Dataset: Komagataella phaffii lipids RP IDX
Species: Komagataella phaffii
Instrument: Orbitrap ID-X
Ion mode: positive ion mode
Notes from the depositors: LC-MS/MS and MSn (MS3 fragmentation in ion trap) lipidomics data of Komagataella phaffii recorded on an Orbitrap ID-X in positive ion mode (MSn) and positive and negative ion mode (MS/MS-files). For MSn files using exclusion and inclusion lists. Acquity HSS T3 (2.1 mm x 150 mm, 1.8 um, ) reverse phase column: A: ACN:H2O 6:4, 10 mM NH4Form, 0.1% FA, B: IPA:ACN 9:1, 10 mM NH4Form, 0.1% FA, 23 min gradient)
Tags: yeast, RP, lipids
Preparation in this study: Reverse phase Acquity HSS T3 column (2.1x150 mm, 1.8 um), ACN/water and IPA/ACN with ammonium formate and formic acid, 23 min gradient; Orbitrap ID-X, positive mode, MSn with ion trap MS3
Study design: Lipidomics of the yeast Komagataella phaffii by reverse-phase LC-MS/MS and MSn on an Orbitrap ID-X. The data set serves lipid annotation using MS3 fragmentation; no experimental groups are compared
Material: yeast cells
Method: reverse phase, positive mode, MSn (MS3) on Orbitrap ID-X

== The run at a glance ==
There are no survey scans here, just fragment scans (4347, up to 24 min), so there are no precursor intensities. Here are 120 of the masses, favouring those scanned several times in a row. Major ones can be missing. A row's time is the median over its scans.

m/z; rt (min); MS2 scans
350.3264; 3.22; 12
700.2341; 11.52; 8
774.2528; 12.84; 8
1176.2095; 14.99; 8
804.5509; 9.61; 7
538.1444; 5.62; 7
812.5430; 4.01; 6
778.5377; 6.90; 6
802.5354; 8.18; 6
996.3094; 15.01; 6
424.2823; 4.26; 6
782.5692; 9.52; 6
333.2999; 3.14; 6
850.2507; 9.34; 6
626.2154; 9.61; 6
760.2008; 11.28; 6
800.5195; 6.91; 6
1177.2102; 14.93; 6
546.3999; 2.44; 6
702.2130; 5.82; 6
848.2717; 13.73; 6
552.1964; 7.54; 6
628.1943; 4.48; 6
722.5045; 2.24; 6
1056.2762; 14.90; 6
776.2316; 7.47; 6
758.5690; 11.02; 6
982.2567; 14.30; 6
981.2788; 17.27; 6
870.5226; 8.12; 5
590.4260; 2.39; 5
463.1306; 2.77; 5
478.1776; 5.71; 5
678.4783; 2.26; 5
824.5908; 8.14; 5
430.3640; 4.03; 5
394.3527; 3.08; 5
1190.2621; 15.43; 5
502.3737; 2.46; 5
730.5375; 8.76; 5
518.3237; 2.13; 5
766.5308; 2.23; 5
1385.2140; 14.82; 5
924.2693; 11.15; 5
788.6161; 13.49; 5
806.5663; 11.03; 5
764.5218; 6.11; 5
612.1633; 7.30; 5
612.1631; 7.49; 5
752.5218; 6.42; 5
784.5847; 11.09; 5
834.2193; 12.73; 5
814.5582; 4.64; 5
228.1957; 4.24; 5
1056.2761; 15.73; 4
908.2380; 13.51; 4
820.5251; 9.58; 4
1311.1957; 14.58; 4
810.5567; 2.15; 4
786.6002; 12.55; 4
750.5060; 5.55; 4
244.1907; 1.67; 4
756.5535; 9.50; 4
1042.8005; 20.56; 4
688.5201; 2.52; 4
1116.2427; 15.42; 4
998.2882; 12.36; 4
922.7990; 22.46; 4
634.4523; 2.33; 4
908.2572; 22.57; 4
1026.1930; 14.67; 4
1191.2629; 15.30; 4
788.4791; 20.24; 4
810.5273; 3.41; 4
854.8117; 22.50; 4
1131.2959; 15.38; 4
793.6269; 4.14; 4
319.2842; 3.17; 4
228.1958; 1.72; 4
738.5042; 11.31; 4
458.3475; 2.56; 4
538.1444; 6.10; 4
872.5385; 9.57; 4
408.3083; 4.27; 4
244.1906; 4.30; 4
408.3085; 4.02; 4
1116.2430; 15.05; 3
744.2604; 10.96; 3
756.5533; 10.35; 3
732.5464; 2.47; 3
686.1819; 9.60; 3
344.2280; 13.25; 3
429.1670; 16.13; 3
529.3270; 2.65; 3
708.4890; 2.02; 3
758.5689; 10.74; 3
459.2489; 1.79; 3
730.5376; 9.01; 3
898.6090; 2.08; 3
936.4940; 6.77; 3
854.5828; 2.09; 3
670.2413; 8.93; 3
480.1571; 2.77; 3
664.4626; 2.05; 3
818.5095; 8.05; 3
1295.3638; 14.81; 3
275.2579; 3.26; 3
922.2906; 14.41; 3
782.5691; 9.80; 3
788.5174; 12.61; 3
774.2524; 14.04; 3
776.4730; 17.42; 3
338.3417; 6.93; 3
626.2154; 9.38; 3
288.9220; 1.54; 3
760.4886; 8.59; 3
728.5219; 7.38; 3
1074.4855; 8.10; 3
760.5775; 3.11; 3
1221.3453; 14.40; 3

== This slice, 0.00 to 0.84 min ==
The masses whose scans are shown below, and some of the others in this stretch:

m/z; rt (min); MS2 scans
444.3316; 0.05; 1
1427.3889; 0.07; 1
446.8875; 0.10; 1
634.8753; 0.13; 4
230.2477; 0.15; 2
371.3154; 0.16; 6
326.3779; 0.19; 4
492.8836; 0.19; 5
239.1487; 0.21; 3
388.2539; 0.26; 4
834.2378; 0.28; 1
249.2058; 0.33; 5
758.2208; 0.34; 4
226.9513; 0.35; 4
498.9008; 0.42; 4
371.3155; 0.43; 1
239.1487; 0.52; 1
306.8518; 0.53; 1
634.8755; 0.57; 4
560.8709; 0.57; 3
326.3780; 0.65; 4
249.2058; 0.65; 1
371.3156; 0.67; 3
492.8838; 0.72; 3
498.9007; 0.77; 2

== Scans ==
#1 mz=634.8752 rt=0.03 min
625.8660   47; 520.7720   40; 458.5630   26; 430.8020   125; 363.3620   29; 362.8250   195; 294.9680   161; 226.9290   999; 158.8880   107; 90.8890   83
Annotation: Reads as salt cluster ion.

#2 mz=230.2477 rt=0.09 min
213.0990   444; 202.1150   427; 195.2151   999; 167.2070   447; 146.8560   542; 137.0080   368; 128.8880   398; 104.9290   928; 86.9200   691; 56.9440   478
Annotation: Ion formula probably C14H32NO+.

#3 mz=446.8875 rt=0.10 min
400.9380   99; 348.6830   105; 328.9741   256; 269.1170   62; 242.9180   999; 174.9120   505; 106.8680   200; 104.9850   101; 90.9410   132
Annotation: Reads as inorganic or metal-containing ion.

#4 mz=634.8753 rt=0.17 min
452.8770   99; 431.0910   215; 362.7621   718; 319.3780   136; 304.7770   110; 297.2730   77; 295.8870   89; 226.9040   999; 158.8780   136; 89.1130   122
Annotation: Reads as salt cluster ion.

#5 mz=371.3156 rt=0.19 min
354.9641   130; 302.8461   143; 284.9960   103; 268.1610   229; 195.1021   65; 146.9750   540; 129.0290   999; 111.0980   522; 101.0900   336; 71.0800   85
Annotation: Ion formula C22H43O4+; adduct and structure open. This scan alone may not settle the call. Much of the strong signal is not assigned to this ion.

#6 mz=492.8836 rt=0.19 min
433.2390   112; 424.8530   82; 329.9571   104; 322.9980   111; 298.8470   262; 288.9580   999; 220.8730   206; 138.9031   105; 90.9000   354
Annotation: Reads as inorganic or metal-containing ion.

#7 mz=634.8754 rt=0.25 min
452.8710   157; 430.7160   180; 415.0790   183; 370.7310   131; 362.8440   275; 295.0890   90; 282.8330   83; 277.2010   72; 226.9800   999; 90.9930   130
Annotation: Reads as salt cluster ion.

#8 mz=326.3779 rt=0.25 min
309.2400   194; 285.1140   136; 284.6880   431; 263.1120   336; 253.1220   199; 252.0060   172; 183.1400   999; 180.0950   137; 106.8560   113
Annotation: Ion formula probably C22H48N+.

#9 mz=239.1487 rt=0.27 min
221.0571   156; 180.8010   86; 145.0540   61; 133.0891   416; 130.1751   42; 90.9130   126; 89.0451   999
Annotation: Ion formula C10H23O6+; adduct and structure open. This scan alone may not settle the call.

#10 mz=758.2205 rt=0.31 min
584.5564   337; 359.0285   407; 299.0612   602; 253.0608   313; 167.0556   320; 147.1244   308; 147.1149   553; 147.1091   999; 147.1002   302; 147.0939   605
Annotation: Fragments with one fitting formula: 167.0556 C6H7N4O2+.

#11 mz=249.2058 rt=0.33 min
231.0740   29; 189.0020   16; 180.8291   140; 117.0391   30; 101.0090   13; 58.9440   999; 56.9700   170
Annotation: Ion formula C13H29O4+; adduct and structure open. This scan alone may not settle the call. Much of the strong signal is not assigned to this ion.

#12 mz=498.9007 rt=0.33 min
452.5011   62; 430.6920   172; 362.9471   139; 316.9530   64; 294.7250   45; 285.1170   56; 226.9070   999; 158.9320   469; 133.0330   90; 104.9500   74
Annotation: Reads as salt cluster ion.

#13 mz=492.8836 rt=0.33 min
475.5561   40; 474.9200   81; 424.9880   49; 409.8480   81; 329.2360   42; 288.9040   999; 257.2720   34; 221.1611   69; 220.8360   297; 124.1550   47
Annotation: Reads as inorganic or metal-containing ion.

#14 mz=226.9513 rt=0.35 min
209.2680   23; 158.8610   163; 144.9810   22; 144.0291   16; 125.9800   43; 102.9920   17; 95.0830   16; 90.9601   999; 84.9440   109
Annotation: Reads as salt cluster ion.

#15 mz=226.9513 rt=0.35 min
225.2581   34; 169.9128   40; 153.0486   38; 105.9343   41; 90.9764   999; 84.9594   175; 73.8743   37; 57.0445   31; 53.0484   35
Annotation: Reads as salt cluster ion.

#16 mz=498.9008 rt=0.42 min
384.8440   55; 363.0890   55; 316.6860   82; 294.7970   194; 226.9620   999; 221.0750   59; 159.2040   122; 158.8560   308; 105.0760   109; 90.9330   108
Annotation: Reads as salt cluster ion.

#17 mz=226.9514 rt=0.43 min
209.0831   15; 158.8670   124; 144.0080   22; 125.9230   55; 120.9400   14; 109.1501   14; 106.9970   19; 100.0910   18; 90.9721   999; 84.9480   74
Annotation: Reads as salt cluster ion.

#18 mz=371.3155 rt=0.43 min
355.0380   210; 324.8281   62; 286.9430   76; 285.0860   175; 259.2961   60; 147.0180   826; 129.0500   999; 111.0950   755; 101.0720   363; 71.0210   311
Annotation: Ion formula C22H43O4+; adduct and structure open. This scan alone may not settle the call. Much of the strong signal is not assigned to this ion.

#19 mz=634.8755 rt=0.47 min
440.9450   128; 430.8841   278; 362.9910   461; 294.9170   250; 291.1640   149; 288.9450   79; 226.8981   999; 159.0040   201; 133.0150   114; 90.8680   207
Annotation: Reads as salt cluster ion.

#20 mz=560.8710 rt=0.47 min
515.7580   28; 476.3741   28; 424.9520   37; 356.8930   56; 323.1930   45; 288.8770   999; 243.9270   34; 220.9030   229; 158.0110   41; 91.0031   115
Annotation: Reads as inorganic or metal-containing ion.

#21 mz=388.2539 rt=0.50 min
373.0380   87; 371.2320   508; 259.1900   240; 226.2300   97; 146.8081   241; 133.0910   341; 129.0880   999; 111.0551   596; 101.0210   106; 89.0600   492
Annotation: Ion formula probably C16H38NO9+. The call may need more than this one scan. Much of the strong signal is not assigned to this ion.

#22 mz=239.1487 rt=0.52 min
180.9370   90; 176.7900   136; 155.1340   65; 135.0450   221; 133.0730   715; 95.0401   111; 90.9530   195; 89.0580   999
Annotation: Ion formula C10H23O6+; adduct and structure open. This scan alone may not settle the call. Much of the strong signal is not assigned to this ion.

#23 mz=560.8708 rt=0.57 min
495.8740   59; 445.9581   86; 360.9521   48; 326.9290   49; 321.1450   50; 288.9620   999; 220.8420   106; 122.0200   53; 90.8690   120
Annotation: Reads as inorganic or metal-containing ion.

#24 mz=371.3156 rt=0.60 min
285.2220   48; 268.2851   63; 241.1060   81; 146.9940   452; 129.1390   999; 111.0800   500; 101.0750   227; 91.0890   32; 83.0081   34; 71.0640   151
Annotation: Ion formula C22H43O4+; adduct and structure open. This scan alone may not settle the call. Much of the strong signal is not assigned to this ion.

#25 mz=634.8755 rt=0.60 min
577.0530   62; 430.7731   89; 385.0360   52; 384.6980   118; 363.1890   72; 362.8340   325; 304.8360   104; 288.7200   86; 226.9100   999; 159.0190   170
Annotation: Reads as salt cluster ion.

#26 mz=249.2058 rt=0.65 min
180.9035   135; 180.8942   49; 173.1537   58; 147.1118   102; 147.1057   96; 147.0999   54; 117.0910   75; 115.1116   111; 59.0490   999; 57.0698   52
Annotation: Ion formula probably C13H29O4+. The call may need more than this one scan.
Peak assignments:
  m/z 57.0698 C4H9+ loss of C9H20O4
  m/z 59.0490 C3H7O+ loss of C10H22O3
  m/z 115.1116 C7H15O+ loss of C6H14O3
  m/z 117.0910 C6H13O2+ loss of C7H16O2
  m/z 173.1537 C10H21O2+ loss of C3H8O2

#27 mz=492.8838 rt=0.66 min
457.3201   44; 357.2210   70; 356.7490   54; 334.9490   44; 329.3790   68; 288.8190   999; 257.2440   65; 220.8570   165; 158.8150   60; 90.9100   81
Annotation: Reads as inorganic or metal-containing ion.

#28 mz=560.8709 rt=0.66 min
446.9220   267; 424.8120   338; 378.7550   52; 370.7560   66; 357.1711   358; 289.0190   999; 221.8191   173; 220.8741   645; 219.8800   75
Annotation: Reads as inorganic or metal-containing ion.

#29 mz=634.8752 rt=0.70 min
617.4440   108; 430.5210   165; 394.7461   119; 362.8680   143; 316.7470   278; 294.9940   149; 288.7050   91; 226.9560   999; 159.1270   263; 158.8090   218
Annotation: Reads as salt cluster ion.

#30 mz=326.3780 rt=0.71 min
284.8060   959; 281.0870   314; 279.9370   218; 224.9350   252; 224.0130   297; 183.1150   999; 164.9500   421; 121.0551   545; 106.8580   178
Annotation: Ion formula probably C22H48N+. Much of the strong signal is not assigned to this ion.

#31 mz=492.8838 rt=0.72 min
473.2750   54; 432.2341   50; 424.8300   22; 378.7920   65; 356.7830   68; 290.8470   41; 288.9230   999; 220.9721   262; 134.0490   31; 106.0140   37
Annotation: Reads as inorganic or metal-containing ion.

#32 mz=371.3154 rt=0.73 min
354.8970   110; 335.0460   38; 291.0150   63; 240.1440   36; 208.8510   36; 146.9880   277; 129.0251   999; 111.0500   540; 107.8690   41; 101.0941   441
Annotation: Ion formula C22H43O4+; adduct and structure open. This scan alone may not settle the call. Much of the strong signal is not assigned to this ion.

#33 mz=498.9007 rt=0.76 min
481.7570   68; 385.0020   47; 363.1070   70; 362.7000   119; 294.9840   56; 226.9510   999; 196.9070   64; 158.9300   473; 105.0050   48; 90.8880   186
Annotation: Reads as salt cluster ion.

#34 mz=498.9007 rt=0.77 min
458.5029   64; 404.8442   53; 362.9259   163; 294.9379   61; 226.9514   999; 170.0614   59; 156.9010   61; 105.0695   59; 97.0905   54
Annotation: Reads as salt cluster ion.

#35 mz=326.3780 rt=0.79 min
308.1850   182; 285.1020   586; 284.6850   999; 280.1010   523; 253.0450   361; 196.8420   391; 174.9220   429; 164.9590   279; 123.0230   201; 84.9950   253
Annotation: Ion formula probably C22H48N+. Much of the strong signal is not assigned to this ion.

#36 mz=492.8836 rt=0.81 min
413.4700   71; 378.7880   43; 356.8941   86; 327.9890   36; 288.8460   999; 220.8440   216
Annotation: Reads as inorganic or metal-containing ion.

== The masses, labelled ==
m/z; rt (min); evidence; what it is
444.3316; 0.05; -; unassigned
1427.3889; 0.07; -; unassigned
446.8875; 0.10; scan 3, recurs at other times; probably an inorganic or metal-containing ion (perhaps background, or a peak's tail)
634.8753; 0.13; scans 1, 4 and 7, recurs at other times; probably a salt cluster ion (perhaps background, or a peak's tail)
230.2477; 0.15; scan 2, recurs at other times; tentatively C14H32NO+ (perhaps background, or a peak's tail)
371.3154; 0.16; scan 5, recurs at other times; probably C22H43O4+ (the spectrum may be mixed) (perhaps background, or a peak's tail)
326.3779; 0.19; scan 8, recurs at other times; tentatively C22H48N+ (perhaps background, or a peak's tail)
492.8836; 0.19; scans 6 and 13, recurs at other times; probably an inorganic or metal-containing ion (perhaps background, or a peak's tail)
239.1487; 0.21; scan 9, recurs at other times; probably C10H23O6+ (perhaps background, or a peak's tail)
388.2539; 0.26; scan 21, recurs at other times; tentatively C16H38NO9+ (the spectrum may be mixed) (perhaps background, or a peak's tail)
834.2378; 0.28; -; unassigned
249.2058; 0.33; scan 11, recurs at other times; probably C13H29O4+ (the spectrum may be mixed) (perhaps background, or a peak's tail)
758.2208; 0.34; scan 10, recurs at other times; unassigned (perhaps background, or a peak's tail)
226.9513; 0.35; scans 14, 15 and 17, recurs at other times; probably a salt cluster ion (perhaps background, or a peak's tail)
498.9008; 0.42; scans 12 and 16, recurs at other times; probably a salt cluster ion (perhaps background, or a peak's tail)
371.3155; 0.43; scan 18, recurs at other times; probably C22H43O4+ (the spectrum may be mixed) (perhaps background, or a peak's tail)
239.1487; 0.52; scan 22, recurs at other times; probably C10H23O6+ (the spectrum may be mixed) (perhaps background, or a peak's tail)
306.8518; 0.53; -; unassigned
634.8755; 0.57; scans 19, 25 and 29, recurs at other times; probably a salt cluster ion (perhaps background, or a peak's tail)
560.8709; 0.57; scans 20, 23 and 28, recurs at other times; probably an inorganic or metal-containing ion (perhaps background, or a peak's tail)
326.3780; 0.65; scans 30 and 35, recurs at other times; tentatively C22H48N+ (the spectrum may be mixed) (perhaps background, or a peak's tail)
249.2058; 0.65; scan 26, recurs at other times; tentatively C13H29O4+ (perhaps background, or a peak's tail)
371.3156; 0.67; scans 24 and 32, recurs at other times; probably C22H43O4+ (the spectrum may be mixed) (perhaps background, or a peak's tail)
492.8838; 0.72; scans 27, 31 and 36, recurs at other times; probably an inorganic or metal-containing ion (perhaps background, or a peak's tail)
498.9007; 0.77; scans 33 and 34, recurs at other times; probably a salt cluster ion (perhaps background, or a peak's tail)